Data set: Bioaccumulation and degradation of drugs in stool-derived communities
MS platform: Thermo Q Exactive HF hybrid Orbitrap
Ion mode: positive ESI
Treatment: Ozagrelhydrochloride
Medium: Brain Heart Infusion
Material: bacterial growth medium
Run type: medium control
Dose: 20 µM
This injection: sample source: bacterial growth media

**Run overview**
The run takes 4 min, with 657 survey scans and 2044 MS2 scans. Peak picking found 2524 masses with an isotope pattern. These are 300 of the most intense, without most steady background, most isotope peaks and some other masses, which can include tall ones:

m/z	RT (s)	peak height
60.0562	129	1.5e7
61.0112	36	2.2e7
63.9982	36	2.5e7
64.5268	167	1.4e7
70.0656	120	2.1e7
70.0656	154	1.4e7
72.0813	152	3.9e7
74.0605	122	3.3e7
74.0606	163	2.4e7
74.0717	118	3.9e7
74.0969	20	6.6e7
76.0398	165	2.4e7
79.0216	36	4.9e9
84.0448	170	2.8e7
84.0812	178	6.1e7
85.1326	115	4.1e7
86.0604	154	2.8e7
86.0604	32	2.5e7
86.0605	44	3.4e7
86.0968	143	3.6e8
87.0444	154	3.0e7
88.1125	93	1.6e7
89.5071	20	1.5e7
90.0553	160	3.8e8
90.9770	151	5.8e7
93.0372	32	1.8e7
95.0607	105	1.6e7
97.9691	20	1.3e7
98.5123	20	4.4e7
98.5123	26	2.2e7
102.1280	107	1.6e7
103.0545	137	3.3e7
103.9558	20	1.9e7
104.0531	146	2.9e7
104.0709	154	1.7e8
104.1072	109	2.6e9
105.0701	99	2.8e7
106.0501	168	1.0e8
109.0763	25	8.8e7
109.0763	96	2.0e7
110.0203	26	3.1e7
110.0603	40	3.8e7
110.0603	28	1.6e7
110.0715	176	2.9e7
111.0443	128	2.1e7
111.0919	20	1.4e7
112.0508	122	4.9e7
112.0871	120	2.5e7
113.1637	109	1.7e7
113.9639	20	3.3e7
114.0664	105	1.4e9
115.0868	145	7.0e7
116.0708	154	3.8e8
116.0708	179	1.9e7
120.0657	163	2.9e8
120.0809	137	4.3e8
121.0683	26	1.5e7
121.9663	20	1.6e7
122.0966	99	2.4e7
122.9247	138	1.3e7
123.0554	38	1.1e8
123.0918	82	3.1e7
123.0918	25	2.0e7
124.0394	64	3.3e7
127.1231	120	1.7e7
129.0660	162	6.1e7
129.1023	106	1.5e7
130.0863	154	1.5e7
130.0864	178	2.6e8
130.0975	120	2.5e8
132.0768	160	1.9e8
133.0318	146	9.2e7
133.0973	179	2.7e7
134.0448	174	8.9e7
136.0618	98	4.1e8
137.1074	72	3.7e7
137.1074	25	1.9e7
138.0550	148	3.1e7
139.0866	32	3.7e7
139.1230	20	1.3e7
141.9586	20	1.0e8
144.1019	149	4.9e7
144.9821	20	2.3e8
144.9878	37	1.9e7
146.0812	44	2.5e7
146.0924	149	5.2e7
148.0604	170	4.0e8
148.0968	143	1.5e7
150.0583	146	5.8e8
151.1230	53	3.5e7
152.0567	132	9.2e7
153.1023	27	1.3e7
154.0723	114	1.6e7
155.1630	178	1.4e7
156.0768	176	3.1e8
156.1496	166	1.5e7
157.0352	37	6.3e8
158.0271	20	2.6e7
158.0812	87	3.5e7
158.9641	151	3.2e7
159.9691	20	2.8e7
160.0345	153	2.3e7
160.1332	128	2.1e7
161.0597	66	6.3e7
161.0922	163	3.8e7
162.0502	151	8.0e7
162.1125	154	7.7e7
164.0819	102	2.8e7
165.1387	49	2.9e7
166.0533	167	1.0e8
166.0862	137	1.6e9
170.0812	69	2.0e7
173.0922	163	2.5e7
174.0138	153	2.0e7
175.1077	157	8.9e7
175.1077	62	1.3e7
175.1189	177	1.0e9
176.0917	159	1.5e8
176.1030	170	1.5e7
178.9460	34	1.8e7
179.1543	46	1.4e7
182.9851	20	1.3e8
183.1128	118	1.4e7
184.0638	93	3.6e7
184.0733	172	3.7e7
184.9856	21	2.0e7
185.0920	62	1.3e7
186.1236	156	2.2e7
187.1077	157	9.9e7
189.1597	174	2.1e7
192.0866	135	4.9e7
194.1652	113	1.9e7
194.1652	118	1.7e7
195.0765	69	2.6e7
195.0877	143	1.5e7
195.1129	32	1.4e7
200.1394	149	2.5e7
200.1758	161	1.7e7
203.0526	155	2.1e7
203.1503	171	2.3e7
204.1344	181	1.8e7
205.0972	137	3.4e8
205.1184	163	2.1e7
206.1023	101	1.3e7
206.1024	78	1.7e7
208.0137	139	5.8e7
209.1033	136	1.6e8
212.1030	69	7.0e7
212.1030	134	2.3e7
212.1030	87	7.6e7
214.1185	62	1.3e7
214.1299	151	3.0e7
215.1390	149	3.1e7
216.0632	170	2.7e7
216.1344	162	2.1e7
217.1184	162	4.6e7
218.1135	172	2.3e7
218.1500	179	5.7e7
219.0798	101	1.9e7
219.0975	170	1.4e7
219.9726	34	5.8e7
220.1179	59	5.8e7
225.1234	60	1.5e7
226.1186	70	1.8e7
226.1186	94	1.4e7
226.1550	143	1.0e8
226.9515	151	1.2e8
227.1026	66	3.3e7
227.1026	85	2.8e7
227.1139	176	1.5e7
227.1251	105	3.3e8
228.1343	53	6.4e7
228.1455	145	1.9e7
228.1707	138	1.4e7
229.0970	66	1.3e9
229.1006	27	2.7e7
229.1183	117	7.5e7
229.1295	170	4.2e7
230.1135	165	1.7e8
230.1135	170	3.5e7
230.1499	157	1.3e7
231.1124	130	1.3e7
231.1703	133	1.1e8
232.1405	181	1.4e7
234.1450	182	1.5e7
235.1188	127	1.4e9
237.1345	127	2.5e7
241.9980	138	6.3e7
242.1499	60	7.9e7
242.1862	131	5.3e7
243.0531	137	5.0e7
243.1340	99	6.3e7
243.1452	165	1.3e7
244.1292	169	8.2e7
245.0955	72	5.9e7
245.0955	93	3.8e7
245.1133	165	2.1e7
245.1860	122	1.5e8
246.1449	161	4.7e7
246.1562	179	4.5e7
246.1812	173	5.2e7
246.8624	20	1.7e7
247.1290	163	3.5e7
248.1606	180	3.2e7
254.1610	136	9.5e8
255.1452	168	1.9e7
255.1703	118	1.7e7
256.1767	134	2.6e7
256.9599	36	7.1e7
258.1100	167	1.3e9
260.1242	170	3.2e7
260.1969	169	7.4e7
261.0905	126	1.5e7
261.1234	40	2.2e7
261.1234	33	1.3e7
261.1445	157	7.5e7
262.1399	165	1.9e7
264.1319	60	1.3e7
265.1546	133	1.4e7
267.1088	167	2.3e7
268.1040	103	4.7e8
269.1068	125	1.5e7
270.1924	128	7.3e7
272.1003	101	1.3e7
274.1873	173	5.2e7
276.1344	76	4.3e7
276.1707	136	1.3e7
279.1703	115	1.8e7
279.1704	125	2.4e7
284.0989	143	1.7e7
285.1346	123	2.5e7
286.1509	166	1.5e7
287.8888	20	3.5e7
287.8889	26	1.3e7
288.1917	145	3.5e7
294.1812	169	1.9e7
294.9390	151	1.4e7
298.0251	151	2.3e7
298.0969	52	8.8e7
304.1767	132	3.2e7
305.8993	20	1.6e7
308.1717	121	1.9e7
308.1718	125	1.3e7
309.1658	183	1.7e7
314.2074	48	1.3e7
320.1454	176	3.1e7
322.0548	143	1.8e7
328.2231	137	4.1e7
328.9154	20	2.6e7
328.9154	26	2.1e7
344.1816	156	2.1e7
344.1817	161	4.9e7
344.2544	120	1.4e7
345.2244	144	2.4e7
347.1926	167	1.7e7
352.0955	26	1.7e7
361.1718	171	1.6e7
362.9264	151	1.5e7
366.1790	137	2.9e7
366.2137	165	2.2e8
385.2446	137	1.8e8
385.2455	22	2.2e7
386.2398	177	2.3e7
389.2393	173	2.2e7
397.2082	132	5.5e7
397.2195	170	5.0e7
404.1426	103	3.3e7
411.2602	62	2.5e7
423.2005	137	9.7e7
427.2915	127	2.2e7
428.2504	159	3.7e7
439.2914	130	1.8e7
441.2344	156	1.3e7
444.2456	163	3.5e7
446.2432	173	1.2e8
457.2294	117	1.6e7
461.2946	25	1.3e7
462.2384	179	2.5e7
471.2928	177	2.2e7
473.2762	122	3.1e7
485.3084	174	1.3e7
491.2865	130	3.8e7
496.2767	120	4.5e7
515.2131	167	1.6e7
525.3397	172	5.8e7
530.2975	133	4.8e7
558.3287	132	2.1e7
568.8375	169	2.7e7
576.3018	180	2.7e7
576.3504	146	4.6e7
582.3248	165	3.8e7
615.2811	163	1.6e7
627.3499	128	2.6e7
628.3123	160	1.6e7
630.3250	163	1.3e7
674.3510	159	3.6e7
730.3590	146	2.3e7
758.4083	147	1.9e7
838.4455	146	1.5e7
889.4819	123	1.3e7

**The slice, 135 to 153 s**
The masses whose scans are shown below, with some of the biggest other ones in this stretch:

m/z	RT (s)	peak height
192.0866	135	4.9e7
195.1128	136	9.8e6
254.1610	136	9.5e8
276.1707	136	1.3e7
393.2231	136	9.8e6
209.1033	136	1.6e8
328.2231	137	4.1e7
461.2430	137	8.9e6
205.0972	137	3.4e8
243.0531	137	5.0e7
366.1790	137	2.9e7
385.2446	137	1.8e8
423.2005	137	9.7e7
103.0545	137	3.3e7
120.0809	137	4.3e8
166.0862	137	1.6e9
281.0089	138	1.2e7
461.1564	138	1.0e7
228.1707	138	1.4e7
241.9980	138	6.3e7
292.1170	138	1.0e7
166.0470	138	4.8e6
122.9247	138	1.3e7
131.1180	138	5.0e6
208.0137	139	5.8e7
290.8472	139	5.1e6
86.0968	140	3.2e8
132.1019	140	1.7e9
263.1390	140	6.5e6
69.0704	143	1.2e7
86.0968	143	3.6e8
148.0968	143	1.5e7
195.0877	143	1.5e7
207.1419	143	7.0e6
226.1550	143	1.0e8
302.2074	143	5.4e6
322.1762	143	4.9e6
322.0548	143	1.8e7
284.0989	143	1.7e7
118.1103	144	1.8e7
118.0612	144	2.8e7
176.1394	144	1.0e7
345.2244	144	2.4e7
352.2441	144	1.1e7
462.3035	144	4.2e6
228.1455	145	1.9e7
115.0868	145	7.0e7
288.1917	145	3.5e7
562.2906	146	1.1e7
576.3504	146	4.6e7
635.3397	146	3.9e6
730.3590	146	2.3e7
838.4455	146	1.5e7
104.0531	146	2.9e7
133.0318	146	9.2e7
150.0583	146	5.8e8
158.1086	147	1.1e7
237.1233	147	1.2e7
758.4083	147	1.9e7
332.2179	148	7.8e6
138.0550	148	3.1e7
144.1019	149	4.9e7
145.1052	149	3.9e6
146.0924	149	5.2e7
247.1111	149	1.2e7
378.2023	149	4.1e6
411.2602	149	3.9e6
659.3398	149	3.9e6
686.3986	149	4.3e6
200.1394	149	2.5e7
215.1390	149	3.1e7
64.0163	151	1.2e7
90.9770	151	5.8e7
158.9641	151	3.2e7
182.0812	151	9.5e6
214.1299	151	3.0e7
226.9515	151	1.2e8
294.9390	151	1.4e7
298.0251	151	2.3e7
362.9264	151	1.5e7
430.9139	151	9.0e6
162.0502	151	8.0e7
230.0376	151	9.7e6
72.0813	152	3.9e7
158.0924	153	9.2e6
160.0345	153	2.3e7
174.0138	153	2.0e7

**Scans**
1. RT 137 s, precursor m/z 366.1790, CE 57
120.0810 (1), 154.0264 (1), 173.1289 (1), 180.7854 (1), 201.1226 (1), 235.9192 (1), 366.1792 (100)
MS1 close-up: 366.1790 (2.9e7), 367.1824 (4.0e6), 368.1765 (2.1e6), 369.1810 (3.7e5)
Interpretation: [M+K]+ of C16H29N3O4; a weak lead is Leu-Val-Pro, CC(C)CC(N)C(=O)NC(C(=O)N1CCCC1C(=O)O)C(C)C or something close to it. (p = 0.51). Class: Carboxylic acids and derivatives. This ion alone may not settle the call.
Annotated peaks:
- m/z 120.0810 C8H10N+
- m/z 154.0264 C5H9KNO2+
- m/z 173.1289 C8H17N2O2+
- m/z 366.1792 precursor

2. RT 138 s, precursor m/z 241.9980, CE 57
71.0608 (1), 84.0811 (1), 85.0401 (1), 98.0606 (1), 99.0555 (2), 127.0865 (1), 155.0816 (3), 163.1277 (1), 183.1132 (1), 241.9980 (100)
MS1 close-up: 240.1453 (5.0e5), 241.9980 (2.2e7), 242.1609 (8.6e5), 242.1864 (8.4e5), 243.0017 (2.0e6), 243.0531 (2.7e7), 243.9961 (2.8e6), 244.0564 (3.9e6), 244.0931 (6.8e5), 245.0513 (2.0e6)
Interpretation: Not annotated.

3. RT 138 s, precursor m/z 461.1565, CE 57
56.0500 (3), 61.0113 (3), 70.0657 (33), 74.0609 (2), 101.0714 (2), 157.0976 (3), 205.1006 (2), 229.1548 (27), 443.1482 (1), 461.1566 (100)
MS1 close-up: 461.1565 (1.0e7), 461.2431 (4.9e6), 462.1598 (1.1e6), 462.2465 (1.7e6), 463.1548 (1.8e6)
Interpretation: By mass alone: 157.0976 C7H13N2O2+, 101.0714 C4H9N2O+, 70.0657 C4H8N+, 56.0500 C3H6N+. Formula candidates: C23H29N2O4S2+, score 0.24; C23H21N6O5+, score 0.10.

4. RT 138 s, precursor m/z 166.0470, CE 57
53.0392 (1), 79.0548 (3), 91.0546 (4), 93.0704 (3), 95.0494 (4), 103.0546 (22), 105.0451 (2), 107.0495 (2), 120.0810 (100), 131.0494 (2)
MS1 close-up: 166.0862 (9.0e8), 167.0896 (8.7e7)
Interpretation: By mass alone: 103.0546 C8H7+. The spectrum may be mixed.

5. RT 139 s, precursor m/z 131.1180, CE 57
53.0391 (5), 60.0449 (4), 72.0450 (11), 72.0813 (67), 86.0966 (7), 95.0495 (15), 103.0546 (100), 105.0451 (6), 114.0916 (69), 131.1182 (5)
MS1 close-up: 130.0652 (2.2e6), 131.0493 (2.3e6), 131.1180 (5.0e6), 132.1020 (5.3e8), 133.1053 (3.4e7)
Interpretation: Likely N-acetylputrescine, CC(=O)NCCCCN (C6H14N2O, [M+H]+). (p = 0.80). Class: Carboximidic acids and derivatives.
Annotated peaks:
- m/z 53.0391 C4H5+
- m/z 60.0449 C2H6NO+
- m/z 72.0450 C3H6NO+
- m/z 72.0813 C4H10N+
- m/z 86.0966 C5H12N+
- m/z 114.0916 C6H12NO+
- m/z 131.1182 precursor
Ranked candidates for C6H14N2O [M+H]+:
- N-acetylputrescine, CC(=O)NCCCCN, p=0.80
- not listed, p=0.20

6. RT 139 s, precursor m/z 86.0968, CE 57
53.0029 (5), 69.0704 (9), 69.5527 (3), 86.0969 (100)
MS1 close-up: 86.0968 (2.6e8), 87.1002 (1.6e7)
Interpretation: The ion is C5H12N+. (p = 0.90).
Annotated peaks:
- m/z 69.0704 C5H9+
- m/z 86.0969 precursor

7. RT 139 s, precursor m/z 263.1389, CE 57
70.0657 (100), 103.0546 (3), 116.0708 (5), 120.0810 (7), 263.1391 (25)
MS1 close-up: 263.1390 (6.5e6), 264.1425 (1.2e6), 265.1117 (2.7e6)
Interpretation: [M+H]+ of C14H18N2O3; a weak lead is Prolylyphenylalanine, O=C(O)C(Cc1ccccc1)NC(=O)C1CCCN1 or something close to it. (p = 0.58). Class: Carboxylic acids and derivatives.
Annotated peaks:
- m/z 70.0657 C4H8N+
- m/z 116.0708 C5H10NO2+
- m/z 120.0810 C8H10N+
- m/z 263.1391 precursor

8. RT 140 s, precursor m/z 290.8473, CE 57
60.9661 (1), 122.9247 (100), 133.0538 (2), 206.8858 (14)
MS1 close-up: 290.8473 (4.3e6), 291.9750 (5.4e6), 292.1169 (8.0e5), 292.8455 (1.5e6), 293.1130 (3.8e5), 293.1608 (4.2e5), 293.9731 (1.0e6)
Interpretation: Likely inorganic or metal-containing ion. (p = 0.65)

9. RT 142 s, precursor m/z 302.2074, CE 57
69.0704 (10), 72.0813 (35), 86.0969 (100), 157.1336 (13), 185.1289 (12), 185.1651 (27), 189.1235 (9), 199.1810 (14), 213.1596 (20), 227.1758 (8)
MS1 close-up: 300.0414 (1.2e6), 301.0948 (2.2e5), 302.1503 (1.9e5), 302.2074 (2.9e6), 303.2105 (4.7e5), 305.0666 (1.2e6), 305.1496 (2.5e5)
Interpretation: [M+H]+ of C14H27N3O4; a weak lead is Ile-Val-Ala, CCC(C)C(N)C(=O)NC(C(=O)NC(C)C(=O)O)C(C)C or something close to it. (p = 0.51).
Annotated peaks:
- m/z 69.0704 C5H9+
- m/z 72.0813 C4H10N+
- m/z 86.0969 C5H12N+
- m/z 157.1336 C8H17N2O+
- m/z 185.1289 C9H17N2O2+
- m/z 185.1651 C10H21N2O+
- m/z 189.1235 C8H17N2O3+
- m/z 199.1810 C11H23N2O+
- m/z 213.1596 C11H21N2O2+
- m/z 227.1758 C12H23N2O2+
Ranked candidates for C14H27N3O4 [M+H]+:
- Ile-Val-Ala, CCC(C)C(N)C(=O)NC(C(=O)NC(C)C(=O)O)C(C)C, p=0.24
- Val-Ile-Ala, CCC(C)C(NC(=O)C(N)C(C)C)C(=O)NC(C)C(=O)O, p=0.04
- Leu-Val-Ala, CC(C)CC(N)C(=O)NC(C(=O)NC(C)C(=O)O)C(C)C, p=0.03
- not listed, p=0.69

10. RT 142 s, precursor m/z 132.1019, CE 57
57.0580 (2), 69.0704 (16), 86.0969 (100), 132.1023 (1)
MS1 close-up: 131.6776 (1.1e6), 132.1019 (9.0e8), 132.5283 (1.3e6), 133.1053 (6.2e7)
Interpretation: Ion C6H14NO2+, likely [M+H]+ of C6H13NO2; structure open. (p = 0.78). Class: Carboxylic acids and derivatives.
Annotated peaks:
- m/z 69.0704 C5H9+
- m/z 86.0969 C5H12N+
- m/z 132.1023 precursor
Ranked candidates for C6H13NO2 [M+H]+:
- Isoleucine, CCC(C)C(N)C(=O)O, p=0.36
- Leucine, CC(C)CC(N)C(=O)O, p=0.10
- 2-hydroxy-3-methylpentanamide, CCC(C)C(O)C(N)=O, p=0.05
- not listed, p=0.49

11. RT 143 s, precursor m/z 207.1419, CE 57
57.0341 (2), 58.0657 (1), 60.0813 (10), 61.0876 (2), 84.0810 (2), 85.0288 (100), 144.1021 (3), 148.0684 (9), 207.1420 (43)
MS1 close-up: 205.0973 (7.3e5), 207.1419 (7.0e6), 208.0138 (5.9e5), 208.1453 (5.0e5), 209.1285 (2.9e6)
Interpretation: Formula candidates: C10H23O2S+, score 0.21.

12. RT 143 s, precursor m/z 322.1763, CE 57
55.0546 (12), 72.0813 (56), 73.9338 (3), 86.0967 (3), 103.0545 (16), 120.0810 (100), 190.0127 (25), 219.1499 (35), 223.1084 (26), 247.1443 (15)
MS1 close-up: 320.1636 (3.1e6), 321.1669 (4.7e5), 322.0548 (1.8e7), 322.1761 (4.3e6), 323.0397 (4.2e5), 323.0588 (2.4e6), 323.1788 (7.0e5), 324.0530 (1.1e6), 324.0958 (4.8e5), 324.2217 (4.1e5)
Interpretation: [M+H]+ of C16H23N3O4; probably Val-Phe-Gly, CC(C)C(N)C(=O)NC(Cc1ccccc1)C(=O)NCC(=O)O or a near isomer. (p = 0.72) Class: Polypeptides. The spectrum may be mixed.
Annotated peaks:
- m/z 55.0546 C4H7+
- m/z 72.0813 C4H10N+
- m/z 103.0545 C8H7+
- m/z 120.0810 C8H10N+
- m/z 219.1499 C13H19N2O+
- m/z 223.1084 C11H15N2O3+
- m/z 247.1443 C14H19N2O2+

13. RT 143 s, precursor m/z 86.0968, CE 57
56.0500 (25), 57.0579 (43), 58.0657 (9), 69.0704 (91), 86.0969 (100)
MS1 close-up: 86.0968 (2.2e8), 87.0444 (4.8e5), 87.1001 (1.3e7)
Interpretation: Ion C5H12N+, likely [M+H]+ of C5H11N; structure open. (p = 0.82).
Annotated peaks:
- m/z 56.0500 C3H6N+
- m/z 58.0657 C3H8N+
- m/z 69.0704 C5H9+
- m/z 86.0969 precursor

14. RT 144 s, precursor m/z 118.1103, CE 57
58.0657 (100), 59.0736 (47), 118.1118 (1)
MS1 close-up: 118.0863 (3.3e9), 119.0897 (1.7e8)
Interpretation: Likely multiply charged ion. This ion alone may not settle the call. (p = 0.90) The spectrum may be mixed.

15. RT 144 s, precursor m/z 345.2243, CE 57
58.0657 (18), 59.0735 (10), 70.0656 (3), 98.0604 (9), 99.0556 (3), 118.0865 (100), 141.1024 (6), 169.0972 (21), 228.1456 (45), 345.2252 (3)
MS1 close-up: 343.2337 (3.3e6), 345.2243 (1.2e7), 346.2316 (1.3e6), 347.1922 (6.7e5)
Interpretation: Formula candidates: C14H29N6O4+, score 0.73. If right, neutral C14H28N6O4, [M+H]+. Under C14H29N6O4+: fragments: 228.1456 C9H18N5O2+, 169.0972 C8H13N2O2+, 141.1024 C7H13N2O+, 118.0865 C5H12NO2+, 98.0604 C5H8NO+, 58.0657 C3H8N+.

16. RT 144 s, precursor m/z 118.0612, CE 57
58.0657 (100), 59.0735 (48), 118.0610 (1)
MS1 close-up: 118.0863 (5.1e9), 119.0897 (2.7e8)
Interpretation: Ion C3H8N3O2+, likely [M+H]+ of C3H7N3O2; structure open. The spectrum may be mixed.

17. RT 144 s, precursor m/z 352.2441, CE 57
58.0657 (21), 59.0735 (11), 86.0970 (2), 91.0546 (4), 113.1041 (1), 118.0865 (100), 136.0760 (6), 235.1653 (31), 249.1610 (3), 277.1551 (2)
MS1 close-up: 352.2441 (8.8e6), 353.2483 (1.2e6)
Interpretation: By mass alone: 136.0760 C8H10NO+, 118.0865 C5H12NO2+, 58.0657 C3H8N+. Formula candidates: C15H34N3O6+, score 0.12.

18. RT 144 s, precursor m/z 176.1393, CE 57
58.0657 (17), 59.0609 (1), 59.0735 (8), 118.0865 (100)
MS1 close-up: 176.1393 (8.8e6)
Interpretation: Best ion formula, uncertain: C7H18N3O2+. (p = 0.84).
Annotated peaks:
- m/z 58.0657 C3H8N+
- m/z 118.0865 C5H12NO2+

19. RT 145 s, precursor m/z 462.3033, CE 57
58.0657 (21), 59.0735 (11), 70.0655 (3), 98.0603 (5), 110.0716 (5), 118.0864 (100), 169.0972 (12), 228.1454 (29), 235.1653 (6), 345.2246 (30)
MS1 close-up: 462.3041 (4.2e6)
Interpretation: By mass alone: 169.0972 C8H13N2O2+, 118.0864 C5H12NO2+, 110.0716 C5H8N3+, 58.0657 C3H8N+.

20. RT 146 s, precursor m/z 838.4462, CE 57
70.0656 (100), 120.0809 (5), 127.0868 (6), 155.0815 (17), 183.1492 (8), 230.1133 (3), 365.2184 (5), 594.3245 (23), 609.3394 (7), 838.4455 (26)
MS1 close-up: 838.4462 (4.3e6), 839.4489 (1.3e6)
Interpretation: [M+H]+ of C41H59N9O10; a weak lead is CCC(C)C(NC(=O)C1CCCN1C(=O)CNC(=O)C1CCCN1C(=O)C(Cc1ccccc1)NC(=O)C1CCCN1)C(=O)N1CCCC1C(=O)NC(CC(N)=O)C(=O)O or something close to it. (p = 0.50).
Annotated peaks:
- m/z 70.0656 C4H8N+
- m/z 120.0809 C8H10N+
- m/z 127.0868 C6H11N2O+
- m/z 155.0815 C7H11N2O2+
- m/z 183.1492 C10H19N2O+
- m/z 838.4455 precursor
Ranked candidates for C41H59N9O10 [M+H]+:
- CCC(C)C(NC(=O)C1CCCN1C(=O)CNC(=O)C1CCCN1C(=O)C(Cc1ccccc1)NC(=O)C1CCCN1)C(=O)N1CCCC1C(=O)NC(CC(N)=O)C(=O)O, p=0.42
- CC(C)CC(NC(=O)C1CCCN1C(=O)CNC(=O)C1CCCN1C(=O)C(Cc1ccccc1)NC(=O)C1CCCN1)C(=O)N1CCCC1C(=O)NC(CC(N)=O)C(=O)O (in silico), p=0.03
- not listed, p=0.55

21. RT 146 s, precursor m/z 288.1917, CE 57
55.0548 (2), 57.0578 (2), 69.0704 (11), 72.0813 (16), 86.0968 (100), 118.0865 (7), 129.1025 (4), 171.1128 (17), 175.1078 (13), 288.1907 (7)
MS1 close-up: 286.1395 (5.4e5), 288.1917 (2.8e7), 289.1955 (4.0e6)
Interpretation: [M+H]+ of C13H25N3O4; a weak lead is Ile-Gly-Val, CCC(C)C(N)C(=O)NCC(=O)NC(C(=O)O)C(C)C or something close to it. (p = 0.57). Class: Polypeptides.
Annotated peaks:
- m/z 69.0704 C5H9+
- m/z 72.0813 C4H10N+
- m/z 86.0968 C5H12N+
- m/z 118.0865 C5H12NO2+
- m/z 171.1128 C8H15N2O2+
- m/z 175.1078 C7H15N2O3+
- m/z 288.1907 precursor

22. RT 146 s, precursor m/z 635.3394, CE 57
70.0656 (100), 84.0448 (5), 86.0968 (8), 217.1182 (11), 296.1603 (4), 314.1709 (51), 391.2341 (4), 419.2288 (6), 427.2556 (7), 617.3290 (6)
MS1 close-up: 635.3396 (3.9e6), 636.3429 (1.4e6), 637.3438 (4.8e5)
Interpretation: Ion C30H47N6O9+, likely [M+H]+ of C30H46N6O9; structure open. (p = 0.77).
Annotated peaks:
- m/z 70.0656 C4H8N+
- m/z 84.0448 C4H6NO+
- m/z 86.0968 C5H12N+
- m/z 217.1182 C9H17N2O4+
- m/z 296.1603 C14H22N3O4+
- m/z 427.2556 C20H35N4O6+
Ranked candidates for C30H46N6O9 [M+H]+:
- CC(C)CC(NC(=O)C1CCCN1C(=O)C1CCC(=O)N1)C(=O)N1CCCC1C(=O)N1CCCC1C(=O)NC(C(=O)O)C(C)O (in silico), p=0.12
- not listed, p=0.88

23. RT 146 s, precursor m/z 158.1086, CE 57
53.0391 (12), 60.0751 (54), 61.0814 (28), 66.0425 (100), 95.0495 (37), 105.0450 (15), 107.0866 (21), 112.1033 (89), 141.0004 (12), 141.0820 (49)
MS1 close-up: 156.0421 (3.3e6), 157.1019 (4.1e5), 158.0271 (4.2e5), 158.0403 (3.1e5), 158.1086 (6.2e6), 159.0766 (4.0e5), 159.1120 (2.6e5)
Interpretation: Mass differences fit NH3 to 141.0820, CH2O2 to 112.1033.

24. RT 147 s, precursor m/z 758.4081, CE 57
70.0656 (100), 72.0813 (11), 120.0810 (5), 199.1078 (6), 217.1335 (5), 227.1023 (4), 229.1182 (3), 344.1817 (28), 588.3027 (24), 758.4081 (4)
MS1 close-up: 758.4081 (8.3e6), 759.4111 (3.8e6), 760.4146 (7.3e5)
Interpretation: Ion C37H56N7O10+, likely [M+H]+ of C37H55N7O10; structure open. (p = 0.92). Class: Carboxylic acids and derivatives. This scan alone may not settle the call.
Annotated peaks:
- m/z 70.0656 C4H8N+
- m/z 72.0813 C4H10N+
- m/z 120.0810 C8H10N+
- m/z 199.1078 C9H15N2O3+
- m/z 217.1335 C13H17N2O+
- m/z 344.1817 C15H26N3O6+
- m/z 588.3027 C29H42N5O8+
- m/z 758.4081 precursor
Ranked candidates for C37H55N7O10 [M+H]+:
- CC(NC(=O)C(N)C(C)C)C(=O)N1CCCC1C(=O)NC(Cc1ccccc1)C(=O)N1CCCC1C(=O)NC(CCC(=O)O)C(=O)NC(C(=O)O)C(C)C (in silico), p=0.17
- not listed, p=0.83

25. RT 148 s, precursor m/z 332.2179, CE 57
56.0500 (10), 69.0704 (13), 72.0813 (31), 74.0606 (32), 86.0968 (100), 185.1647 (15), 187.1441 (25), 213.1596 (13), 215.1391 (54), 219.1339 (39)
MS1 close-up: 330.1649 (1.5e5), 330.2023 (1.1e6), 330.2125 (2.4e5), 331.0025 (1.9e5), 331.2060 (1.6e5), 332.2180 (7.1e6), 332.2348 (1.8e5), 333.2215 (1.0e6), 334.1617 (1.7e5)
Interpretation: [M+H]+ of C15H29N3O5; a weak lead is Ile-Thr-Val, CCC(C)C(N)C(=O)NC(C(=O)NC(C(=O)O)C(C)C)C(C)O or something close to it. (p = 0.52). Class: Polypeptides.
Annotated peaks:
- m/z 56.0500 C3H6N+
- m/z 69.0704 C5H9+
- m/z 72.0813 C4H10N+
- m/z 74.0606 C3H8NO+
- m/z 86.0968 C5H12N+
- m/z 185.1647 C10H21N2O+
- m/z 187.1441 C9H19N2O2+
- m/z 213.1596 C11H21N2O2+
- m/z 215.1391 C10H19N2O3+
- m/z 219.1339 C9H19N2O4+
Ranked candidates for C15H29N3O5 [M+H]+:
- Ile-Thr-Val, CCC(C)C(N)C(=O)NC(C(=O)NC(C(=O)O)C(C)C)C(C)O, p=0.41
- Leu-Thr-Val, CC(C)CC(N)C(=O)NC(C(=O)NC(C(=O)O)C(C)C)C(C)O, p=0.07
- not listed, p=0.52

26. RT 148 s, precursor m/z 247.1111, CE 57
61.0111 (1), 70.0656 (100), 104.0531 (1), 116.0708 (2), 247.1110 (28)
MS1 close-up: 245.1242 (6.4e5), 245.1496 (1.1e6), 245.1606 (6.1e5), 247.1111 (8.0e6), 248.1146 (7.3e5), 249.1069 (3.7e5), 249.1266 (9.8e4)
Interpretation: [M+H]+ of C10H18N2O3S; probably Methionylproline, CSCCC(N)C(=O)N1CCCC1C(=O)O or a near isomer. (p = 0.72). Class: Carboxylic acids and derivatives.
Annotated peaks:
- m/z 70.0656 C4H8N+
- m/z 247.1110 precursor

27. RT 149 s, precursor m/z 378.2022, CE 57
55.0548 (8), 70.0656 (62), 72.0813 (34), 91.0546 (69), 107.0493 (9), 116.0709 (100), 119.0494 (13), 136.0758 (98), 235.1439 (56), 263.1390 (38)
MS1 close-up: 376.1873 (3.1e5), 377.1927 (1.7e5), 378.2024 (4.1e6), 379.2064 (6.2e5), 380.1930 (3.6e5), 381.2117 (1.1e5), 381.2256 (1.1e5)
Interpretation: Ion C19H28N3O5+, likely [M+H]+ of C19H27N3O5; structure open. (p = 0.97). Class: Carboxylic acids and derivatives.
Annotated peaks:
- m/z 55.0548 C4H7+
- m/z 70.0656 C4H8N+
- m/z 72.0813 C4H10N+
- m/z 91.0546 C7H7+
- m/z 107.0493 C7H7O+
- m/z 116.0709 C5H10NO2+
- m/z 119.0494 C8H7O+
- m/z 136.0758 C8H10NO+
- m/z 235.1439 C13H19N2O2+
- m/z 263.1390 C14H19N2O3+
Ranked candidates for C19H27N3O5 [M+H]+:
- Val-Tyr-Pro, CC(C)C(N)C(=O)NC(Cc1ccc(O)cc1)C(=O)N1CCCC1C(=O)O, p=0.27
- Tyr-Val-Pro, CC(C)C(NC(=O)C(N)Cc1ccc(O)cc1)C(=O)N1CCCC1C(=O)O, p=0.20
- not listed, p=0.53

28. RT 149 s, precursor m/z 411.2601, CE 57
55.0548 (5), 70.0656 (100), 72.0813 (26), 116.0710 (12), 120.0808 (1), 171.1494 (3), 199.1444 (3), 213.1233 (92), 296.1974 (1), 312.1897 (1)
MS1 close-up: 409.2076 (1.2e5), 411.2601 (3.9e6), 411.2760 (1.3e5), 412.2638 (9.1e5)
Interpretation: [M+H]+ of C20H34N4O5; probably CC(C)C(N)C(=O)NC(C(=O)N1CCCC1C(=O)N1CCCC1C(=O)O)C(C)C or a near isomer. (p = 0.75). Class: Polypeptides.
Annotated peaks:
- m/z 55.0548 C4H7+
- m/z 70.0656 C4H8N+
- m/z 72.0813 C4H10N+
- m/z 116.0710 C5H10NO2+
- m/z 213.1233 C10H17N2O3+

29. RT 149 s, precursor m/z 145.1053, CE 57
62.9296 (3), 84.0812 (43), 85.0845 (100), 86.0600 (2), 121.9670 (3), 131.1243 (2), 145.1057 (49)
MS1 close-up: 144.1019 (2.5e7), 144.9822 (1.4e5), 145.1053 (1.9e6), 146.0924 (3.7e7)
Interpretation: The ion is C7H14NO2+. The selected precursor is its M+1 isotope peak.

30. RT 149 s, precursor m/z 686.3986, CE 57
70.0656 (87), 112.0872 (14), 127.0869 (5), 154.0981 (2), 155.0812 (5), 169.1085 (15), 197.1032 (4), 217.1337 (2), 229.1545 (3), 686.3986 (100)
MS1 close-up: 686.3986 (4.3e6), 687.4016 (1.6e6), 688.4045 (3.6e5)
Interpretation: [M+H]+ of C33H51N9O7; a weak lead is CCC(C)C(NC(=O)C1CCCN1C(=O)C(Cc1ccccc1)NC(=O)C1CCCN1C(=O)CNC(=O)C(N)CCCNC(=N)N)C(=O)O or something close to it. (p = 0.59). Class: Polypeptides.
Annotated peaks:
- m/z 70.0656 C4H8N+
- m/z 112.0872 C5H10N3+
- m/z 127.0869 C6H11N2O+
- m/z 155.0812 C7H11N2O2+
- m/z 169.1085 C7H13N4O+
- m/z 686.3986 precursor

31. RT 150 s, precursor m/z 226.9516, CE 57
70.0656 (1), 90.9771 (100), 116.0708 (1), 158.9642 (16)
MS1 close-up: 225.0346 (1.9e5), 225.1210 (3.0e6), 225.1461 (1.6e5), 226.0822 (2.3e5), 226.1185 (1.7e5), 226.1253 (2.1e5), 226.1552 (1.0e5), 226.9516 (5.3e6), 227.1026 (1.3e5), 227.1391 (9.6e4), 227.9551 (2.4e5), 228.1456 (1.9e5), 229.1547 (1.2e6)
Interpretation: Likely salt cluster ion. (p = 0.97)

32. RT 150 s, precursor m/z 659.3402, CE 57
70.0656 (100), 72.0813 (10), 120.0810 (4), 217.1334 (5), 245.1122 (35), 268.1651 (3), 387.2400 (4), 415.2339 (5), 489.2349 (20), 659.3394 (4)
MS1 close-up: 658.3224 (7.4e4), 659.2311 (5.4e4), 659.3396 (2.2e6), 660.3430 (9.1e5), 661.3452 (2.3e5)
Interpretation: [M+H]+ of C32H46N6O9; probably CC(NC(=O)C(N)C(C)C)C(=O)N1CCCC1C(=O)NC(Cc1ccccc1)C(=O)N1CCCC1C(=O)NC(CCC(=O)O)C(=O)O or a near isomer. (p = 0.73). Class: Carboxylic acids and derivatives.
Annotated peaks:
- m/z 70.0656 C4H8N+
- m/z 72.0813 C4H10N+
- m/z 120.0810 C8H10N+
- m/z 217.1334 C13H17N2O+
- m/z 245.1122 C8H15N5O4+•
- m/z 489.2349 C24H33N4O7+
- m/z 659.3394 precursor

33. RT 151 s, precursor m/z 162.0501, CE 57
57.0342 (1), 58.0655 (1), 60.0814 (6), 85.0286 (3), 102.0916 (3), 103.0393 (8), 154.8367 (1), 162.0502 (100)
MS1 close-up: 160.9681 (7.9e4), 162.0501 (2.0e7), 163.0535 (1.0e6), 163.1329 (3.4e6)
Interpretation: Unassigned.

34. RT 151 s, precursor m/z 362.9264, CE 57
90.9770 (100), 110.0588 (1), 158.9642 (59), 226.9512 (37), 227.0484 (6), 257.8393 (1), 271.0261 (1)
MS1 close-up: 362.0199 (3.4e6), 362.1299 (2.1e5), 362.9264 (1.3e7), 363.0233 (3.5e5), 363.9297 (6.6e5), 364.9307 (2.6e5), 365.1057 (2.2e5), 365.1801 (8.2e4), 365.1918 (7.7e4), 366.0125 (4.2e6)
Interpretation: Likely salt cluster ion. (p = 0.80)

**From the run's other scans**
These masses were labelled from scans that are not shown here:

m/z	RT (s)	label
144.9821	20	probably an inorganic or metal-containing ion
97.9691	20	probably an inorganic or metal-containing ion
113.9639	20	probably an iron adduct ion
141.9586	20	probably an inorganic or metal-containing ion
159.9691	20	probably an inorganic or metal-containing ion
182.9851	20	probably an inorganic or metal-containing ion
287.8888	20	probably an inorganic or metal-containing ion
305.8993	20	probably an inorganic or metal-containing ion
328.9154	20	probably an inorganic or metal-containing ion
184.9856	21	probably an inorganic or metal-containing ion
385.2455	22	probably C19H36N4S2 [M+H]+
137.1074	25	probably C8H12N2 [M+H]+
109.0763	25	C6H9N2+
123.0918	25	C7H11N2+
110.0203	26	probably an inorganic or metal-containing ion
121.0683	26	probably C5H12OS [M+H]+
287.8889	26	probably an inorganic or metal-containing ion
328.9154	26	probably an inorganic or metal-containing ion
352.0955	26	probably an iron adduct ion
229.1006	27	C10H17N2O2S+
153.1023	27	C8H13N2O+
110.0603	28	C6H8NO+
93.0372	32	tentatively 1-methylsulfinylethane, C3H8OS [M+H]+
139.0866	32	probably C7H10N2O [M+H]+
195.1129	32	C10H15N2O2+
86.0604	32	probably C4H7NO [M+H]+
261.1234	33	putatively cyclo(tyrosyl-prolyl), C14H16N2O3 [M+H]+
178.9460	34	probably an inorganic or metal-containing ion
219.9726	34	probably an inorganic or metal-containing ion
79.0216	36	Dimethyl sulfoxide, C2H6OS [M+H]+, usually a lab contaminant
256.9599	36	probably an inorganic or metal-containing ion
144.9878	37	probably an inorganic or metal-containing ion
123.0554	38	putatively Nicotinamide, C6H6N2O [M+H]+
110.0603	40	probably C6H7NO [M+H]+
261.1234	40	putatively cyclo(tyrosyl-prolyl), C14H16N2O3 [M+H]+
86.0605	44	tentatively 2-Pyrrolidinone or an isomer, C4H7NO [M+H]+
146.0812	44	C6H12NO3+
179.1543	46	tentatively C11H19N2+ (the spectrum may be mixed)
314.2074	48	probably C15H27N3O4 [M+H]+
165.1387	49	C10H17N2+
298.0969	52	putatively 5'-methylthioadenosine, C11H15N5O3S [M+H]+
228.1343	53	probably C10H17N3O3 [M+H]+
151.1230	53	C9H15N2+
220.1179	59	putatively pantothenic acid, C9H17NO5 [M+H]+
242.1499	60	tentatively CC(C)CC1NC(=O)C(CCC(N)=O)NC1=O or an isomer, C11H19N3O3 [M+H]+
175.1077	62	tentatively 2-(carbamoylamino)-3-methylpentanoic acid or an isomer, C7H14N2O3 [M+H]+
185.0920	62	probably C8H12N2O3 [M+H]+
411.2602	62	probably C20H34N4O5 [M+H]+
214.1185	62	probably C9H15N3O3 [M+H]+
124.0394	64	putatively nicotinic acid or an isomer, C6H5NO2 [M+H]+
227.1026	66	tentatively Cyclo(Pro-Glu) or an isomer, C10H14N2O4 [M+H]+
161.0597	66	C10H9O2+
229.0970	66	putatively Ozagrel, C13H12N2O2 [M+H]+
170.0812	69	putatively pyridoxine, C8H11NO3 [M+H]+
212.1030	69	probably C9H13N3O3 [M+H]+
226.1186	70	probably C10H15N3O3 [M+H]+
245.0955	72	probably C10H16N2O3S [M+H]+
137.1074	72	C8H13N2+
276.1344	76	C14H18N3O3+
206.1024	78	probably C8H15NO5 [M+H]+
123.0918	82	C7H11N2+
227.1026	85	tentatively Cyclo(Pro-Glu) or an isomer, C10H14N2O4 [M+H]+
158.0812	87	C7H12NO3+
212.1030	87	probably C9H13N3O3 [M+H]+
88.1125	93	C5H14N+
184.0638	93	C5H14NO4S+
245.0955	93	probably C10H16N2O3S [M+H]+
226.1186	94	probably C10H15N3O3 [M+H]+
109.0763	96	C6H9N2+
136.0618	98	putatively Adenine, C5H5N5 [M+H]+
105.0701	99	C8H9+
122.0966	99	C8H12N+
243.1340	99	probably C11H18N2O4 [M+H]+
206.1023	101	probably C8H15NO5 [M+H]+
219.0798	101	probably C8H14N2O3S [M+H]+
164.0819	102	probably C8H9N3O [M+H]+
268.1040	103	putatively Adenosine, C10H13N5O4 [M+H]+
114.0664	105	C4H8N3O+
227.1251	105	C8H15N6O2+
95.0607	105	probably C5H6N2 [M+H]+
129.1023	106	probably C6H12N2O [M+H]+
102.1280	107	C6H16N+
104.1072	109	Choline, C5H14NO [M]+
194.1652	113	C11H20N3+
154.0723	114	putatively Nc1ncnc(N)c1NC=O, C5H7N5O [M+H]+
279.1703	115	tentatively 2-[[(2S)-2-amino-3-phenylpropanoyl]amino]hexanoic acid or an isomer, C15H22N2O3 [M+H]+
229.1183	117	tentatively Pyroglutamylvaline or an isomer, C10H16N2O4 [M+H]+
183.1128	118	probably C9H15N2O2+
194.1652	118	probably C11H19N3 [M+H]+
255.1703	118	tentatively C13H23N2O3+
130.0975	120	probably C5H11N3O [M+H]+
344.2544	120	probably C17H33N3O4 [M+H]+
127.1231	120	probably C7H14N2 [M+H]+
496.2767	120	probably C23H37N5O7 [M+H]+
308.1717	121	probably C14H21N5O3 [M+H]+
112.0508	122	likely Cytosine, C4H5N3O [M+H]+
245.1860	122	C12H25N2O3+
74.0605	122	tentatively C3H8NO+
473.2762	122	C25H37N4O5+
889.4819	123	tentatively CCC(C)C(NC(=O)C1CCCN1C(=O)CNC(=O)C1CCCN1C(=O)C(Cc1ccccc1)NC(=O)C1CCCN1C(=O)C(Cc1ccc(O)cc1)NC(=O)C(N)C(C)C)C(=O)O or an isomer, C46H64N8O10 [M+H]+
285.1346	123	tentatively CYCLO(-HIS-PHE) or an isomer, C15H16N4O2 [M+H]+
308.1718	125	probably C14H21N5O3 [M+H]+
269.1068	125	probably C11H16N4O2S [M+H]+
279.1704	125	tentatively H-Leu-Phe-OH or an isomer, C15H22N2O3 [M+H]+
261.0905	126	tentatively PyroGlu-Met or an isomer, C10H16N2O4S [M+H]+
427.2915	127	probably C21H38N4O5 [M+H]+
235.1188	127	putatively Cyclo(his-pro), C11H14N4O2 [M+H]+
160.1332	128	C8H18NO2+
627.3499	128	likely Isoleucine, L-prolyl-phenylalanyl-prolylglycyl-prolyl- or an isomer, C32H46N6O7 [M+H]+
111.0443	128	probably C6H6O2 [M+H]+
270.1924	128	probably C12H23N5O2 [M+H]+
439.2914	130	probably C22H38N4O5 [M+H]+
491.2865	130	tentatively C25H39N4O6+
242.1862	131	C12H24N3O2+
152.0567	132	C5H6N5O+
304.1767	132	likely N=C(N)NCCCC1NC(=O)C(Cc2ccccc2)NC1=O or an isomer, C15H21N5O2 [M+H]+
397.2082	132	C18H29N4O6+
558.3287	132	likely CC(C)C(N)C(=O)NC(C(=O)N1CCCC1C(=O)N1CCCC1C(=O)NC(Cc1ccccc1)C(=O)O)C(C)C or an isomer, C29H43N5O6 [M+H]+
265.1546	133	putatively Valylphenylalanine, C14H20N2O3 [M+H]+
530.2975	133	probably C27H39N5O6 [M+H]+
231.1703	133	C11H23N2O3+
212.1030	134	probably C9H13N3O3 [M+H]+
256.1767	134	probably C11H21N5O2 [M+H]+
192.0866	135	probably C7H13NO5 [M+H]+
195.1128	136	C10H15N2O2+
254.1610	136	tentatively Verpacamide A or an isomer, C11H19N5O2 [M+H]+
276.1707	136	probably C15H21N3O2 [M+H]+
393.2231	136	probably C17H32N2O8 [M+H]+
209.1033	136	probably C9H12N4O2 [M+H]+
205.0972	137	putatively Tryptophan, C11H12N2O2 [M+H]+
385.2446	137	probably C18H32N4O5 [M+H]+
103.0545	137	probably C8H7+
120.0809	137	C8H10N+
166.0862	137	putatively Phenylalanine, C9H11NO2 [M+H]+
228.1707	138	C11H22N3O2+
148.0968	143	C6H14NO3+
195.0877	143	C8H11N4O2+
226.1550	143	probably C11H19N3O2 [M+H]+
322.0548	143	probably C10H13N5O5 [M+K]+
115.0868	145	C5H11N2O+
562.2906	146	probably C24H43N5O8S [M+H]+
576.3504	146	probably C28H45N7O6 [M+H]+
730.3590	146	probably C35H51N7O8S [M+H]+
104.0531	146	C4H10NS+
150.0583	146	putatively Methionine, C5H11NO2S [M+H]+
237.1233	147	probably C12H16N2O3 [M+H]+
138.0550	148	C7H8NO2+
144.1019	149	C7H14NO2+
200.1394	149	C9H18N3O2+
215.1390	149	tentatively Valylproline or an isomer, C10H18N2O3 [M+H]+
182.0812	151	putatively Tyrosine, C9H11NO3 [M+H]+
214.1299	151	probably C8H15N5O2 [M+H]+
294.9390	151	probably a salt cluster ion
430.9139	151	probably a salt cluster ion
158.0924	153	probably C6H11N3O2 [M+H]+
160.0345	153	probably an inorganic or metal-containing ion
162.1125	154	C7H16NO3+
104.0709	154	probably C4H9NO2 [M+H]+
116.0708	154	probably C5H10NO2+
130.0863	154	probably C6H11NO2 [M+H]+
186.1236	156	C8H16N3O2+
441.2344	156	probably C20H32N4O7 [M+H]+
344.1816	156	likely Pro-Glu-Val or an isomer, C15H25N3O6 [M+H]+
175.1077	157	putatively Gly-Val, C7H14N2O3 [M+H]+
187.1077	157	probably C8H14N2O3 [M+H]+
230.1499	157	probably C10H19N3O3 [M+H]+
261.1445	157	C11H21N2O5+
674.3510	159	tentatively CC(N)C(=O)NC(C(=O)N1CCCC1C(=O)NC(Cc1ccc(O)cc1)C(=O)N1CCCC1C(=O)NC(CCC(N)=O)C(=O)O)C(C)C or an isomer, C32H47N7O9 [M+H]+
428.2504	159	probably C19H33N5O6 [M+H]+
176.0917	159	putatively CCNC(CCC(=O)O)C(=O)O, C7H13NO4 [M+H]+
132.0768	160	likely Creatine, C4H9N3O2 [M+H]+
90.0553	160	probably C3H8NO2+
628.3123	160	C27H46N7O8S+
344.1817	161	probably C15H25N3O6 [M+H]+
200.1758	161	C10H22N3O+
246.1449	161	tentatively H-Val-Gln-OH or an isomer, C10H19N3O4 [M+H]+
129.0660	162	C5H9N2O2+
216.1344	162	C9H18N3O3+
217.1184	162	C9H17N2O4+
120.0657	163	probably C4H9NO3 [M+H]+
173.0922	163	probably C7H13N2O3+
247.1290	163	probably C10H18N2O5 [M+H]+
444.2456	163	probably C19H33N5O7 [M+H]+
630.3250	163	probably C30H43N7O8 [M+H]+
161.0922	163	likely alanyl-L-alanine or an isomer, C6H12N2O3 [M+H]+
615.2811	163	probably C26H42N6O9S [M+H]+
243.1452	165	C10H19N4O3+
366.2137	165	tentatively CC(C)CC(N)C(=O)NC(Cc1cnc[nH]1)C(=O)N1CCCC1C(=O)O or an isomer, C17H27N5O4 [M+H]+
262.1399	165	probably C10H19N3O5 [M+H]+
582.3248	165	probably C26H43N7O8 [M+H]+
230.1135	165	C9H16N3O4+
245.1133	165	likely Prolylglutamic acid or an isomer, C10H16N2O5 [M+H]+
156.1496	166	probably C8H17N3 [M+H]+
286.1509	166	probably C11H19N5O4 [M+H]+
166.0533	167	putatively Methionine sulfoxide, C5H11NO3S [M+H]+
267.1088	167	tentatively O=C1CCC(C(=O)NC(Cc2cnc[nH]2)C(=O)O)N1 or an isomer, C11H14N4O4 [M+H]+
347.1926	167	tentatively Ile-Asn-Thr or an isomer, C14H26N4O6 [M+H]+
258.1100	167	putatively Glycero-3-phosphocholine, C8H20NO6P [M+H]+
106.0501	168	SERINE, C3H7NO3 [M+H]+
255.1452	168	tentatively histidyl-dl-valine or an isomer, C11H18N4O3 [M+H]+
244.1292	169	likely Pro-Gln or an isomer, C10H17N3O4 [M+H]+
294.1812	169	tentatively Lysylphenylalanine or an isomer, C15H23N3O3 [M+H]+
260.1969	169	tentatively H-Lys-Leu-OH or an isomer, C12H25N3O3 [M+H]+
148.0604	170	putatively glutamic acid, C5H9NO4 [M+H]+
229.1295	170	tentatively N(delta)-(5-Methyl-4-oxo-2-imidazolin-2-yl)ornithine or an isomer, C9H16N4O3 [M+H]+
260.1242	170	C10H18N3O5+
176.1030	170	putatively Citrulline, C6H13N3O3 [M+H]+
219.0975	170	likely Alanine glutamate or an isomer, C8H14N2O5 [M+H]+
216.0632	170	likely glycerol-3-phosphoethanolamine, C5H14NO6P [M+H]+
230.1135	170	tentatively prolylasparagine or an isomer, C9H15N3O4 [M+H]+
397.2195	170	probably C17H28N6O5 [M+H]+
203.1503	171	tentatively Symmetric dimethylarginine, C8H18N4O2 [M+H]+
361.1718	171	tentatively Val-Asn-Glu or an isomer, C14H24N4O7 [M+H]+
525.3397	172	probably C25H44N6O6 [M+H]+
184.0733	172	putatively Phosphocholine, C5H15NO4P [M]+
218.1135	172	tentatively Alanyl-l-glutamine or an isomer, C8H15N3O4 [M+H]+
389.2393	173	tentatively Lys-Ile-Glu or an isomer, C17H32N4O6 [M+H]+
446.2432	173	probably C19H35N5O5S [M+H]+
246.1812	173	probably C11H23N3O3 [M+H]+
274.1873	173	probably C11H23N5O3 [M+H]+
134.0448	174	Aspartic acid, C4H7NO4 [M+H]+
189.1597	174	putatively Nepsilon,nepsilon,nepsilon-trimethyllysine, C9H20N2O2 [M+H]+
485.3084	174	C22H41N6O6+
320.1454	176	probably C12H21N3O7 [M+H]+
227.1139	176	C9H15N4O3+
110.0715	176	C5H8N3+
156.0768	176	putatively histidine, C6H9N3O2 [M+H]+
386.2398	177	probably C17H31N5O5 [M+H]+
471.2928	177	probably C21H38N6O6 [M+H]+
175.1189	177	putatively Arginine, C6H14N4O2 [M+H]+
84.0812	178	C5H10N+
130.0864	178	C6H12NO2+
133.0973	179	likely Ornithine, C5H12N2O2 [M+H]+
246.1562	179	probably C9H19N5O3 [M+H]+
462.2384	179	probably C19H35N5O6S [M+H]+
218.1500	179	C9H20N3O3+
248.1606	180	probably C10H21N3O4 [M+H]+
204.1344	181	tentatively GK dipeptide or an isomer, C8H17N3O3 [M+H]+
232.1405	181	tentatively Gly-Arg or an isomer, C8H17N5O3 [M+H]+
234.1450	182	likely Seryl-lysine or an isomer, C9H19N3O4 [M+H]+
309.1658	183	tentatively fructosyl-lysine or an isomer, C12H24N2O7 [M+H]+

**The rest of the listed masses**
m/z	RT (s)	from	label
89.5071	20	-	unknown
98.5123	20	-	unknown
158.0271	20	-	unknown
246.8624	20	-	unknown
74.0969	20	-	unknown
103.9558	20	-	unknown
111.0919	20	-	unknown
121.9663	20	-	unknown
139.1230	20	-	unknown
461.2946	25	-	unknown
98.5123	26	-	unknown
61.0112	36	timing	probably [M+H-H2O]+ of the molecule that gives 79.0216 (Dimethyl sulfoxide), usually a lab contaminant
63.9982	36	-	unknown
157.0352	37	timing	probably [2M+H]+ of the molecule that gives 79.0216 (Dimethyl sulfoxide), usually a lab contaminant
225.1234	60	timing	probably [M+H-NH3]+ of the molecule that gives 242.1499 (tentatively CC(C)CC1NC(=O)C(CCC(N)=O)NC1=O or an isomer)
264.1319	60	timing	probably [M+Na]+ of the molecule that gives 242.1499 (tentatively CC(C)CC1NC(=O)C(CCC(N)=O)NC1=O or an isomer)
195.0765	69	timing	probably [M+H-NH3]+ of the molecule that gives 212.1030 (C9H13N3O3)
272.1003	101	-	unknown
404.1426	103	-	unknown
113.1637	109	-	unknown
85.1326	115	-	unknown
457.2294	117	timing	probably [2M+H]+ of the molecule that gives 229.1183 (tentatively Pyroglutamylvaline or an isomer)
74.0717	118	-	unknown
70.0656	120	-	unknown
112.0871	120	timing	probably [M+H-H2O]+ of the molecule that gives 130.0975 (C5H11N3O)
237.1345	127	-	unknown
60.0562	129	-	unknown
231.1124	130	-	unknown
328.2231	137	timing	probably [M+H]+ of the molecule that gives 366.1790 (tentatively Leu-Val-Pro or an isomer)
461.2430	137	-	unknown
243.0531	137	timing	probably [M+K]+ of the molecule that gives 205.0972 (putatively Tryptophan)
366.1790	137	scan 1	tentatively Leu-Val-Pro or an isomer, C16H29N3O4 [M+K]+
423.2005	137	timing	probably [M+K]+ of the molecule that gives 385.2446 (C18H32N4O5)
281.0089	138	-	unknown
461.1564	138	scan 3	unknown
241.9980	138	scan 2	unknown
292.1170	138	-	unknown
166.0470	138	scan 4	unknown
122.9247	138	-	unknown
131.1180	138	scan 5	likely N-acetylputrescine, C6H14N2O [M+H]+
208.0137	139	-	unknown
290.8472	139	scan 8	probably an inorganic or metal-containing ion
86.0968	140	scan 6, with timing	C5H12N+, probably an in-source fragment of the molecule that gives 132.1019 (C6H13NO2)
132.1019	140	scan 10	probably C6H13NO2 [M+H]+
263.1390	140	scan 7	tentatively Prolylyphenylalanine or an isomer, C14H18N2O3 [M+H]+
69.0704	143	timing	probably [M+H-NH3]+ of the molecule that gives 86.0968 (C5H11N)
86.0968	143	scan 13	probably C5H11N [M+H]+
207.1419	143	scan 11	unknown
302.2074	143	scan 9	tentatively Ile-Val-Ala or an isomer, C14H27N3O4 [M+H]+
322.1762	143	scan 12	likely Val-Phe-Gly or an isomer, C16H23N3O4 [M+H]+ (the spectrum may be mixed)
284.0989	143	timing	probably [M+H]+ of the molecule that gives 322.0548 (C10H13N5O5)
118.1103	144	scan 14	probably a multiply charged ion
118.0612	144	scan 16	probably C3H7N3O2 [M+H]+ (the spectrum may be mixed)
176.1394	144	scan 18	tentatively C7H18N3O2+
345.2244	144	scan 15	unknown
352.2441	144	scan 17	unknown
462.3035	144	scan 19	unknown
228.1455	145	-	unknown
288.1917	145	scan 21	tentatively Ile-Gly-Val or an isomer, C13H25N3O4 [M+H]+
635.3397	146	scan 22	probably C30H46N6O9 [M+H]+
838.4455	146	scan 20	tentatively CCC(C)C(NC(=O)C1CCCN1C(=O)CNC(=O)C1CCCN1C(=O)C(Cc1ccccc1)NC(=O)C1CCCN1)C(=O)N1CCCC1C(=O)NC(CC(N)=O)C(=O)O or an isomer, C41H59N9O10 [M+H]+
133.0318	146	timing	probably [M+H-NH3]+ of the molecule that gives 150.0583 (putatively Methionine)
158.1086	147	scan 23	unknown
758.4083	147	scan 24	probably C37H55N7O10 [M+H]+
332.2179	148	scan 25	tentatively Ile-Thr-Val or an isomer, C15H29N3O5 [M+H]+
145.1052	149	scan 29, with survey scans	probably an isotope peak of 144.1019
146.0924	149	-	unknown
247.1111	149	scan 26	likely Methionylproline or an isomer, C10H18N2O3S [M+H]+
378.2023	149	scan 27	probably C19H27N3O5 [M+H]+
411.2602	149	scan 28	likely CC(C)C(N)C(=O)NC(C(=O)N1CCCC1C(=O)N1CCCC1C(=O)O)C(C)C or an isomer, C20H34N4O5 [M+H]+
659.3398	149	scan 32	likely CC(NC(=O)C(N)C(C)C)C(=O)N1CCCC1C(=O)NC(Cc1ccccc1)C(=O)N1CCCC1C(=O)NC(CCC(=O)O)C(=O)O or an isomer, C32H46N6O9 [M+H]+
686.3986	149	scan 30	tentatively CCC(C)C(NC(=O)C1CCCN1C(=O)C(Cc1ccccc1)NC(=O)C1CCCN1C(=O)CNC(=O)C(N)CCCNC(=N)N)C(=O)O or an isomer, C33H51N9O7 [M+H]+
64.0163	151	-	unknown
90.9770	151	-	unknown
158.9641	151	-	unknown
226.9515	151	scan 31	probably a salt cluster ion
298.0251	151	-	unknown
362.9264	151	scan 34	probably a salt cluster ion
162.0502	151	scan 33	unknown
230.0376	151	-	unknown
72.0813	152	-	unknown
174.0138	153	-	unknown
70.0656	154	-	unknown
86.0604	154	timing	probably [M+H-H2O]+ of the molecule that gives 104.0709 (C4H9NO2)
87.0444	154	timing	probably [M+H-NH3]+ of the molecule that gives 104.0709 (C4H9NO2)
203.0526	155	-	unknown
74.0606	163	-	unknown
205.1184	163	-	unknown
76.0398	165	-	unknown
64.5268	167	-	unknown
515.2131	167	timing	probably [2M+H]+ of the molecule that gives 258.1100 (putatively Glycero-3-phosphocholine)
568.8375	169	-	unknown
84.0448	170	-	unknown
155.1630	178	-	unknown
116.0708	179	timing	probably [M+H-NH3]+ of the molecule that gives 133.0973 (likely Ornithine)
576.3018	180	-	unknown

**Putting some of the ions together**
- At 36 s, 3 masses probably come from one molecule, Dimethyl sulfoxide (C2H6OS), usually a lab contaminant: 79.0216 [M+H]+, 61.0112 [M+H-H2O]+ and 157.0352 [2M+H]+.
- At 60 s, 3 masses probably come from one molecule, tentatively CC(C)CC1NC(=O)C(CCC(N)=O)NC1=O or an isomer (C11H19N3O3): 242.1499 [M+H]+, 264.1319 [M+Na]+ and 225.1234 [M+H-NH3]+.
- At 69 s, 2 masses probably come from one molecule, C9H13N3O3: 212.1030 [M+H]+ and 195.0765 [M+H-NH3]+.
- At 117 s, 2 masses probably come from one molecule, tentatively Pyroglutamylvaline or an isomer (C10H16N2O4): 229.1183 [M+H]+ and 457.2294 [2M+H]+.
- At 120 s, 2 masses probably come from one molecule, C5H11N3O: 130.0975 [M+H]+ and 112.0871 [M+H-H2O]+.
- At 137 s, 2 masses probably come from one molecule, putatively Tryptophan (C11H12N2O2): 205.0972 [M+H]+ and 243.0531 [M+K]+.
- At 137 s, 2 masses probably come from one molecule, tentatively Leu-Val-Pro or an isomer (C16H29N3O4): 366.1790 [M+K]+ and 328.2231 [M+H]+.
- At 137 s, 2 masses probably come from one molecule, C18H32N4O5: 385.2446 [M+H]+ and 423.2005 [M+K]+.
- At 140 s, 2 masses probably come from one molecule, C6H13NO2: 132.1019 [M+H]+ and 86.0968 fragment.
- At 143 s, 2 masses probably come from one molecule, C5H11N: 86.0968 [M+H]+ and 69.0704 [M+H-NH3]+.
- At 143 s, 2 masses probably come from one molecule, C10H13N5O5: 322.0548 [M+K]+ and 284.0989 [M+H]+.
- At 146 s, 2 masses probably come from one molecule, putatively Methionine (C5H11NO2S): 150.0583 [M+H]+ and 133.0318 [M+H-NH3]+.
- At 154 s, 3 masses probably come from one molecule, C4H9NO2: 104.0709 [M+H]+, 86.0604 [M+H-H2O]+ and 87.0444 [M+H-NH3]+.
- At 167 s, 2 masses probably come from one molecule, putatively Glycero-3-phosphocholine (C8H20NO6P): 258.1100 [M+H]+ and 515.2131 [2M+H]+.
- At 179 s, 2 masses probably come from one molecule, likely Ornithine (C5H12N2O2): 133.0973 [M+H]+ and 116.0708 [M+H-NH3]+.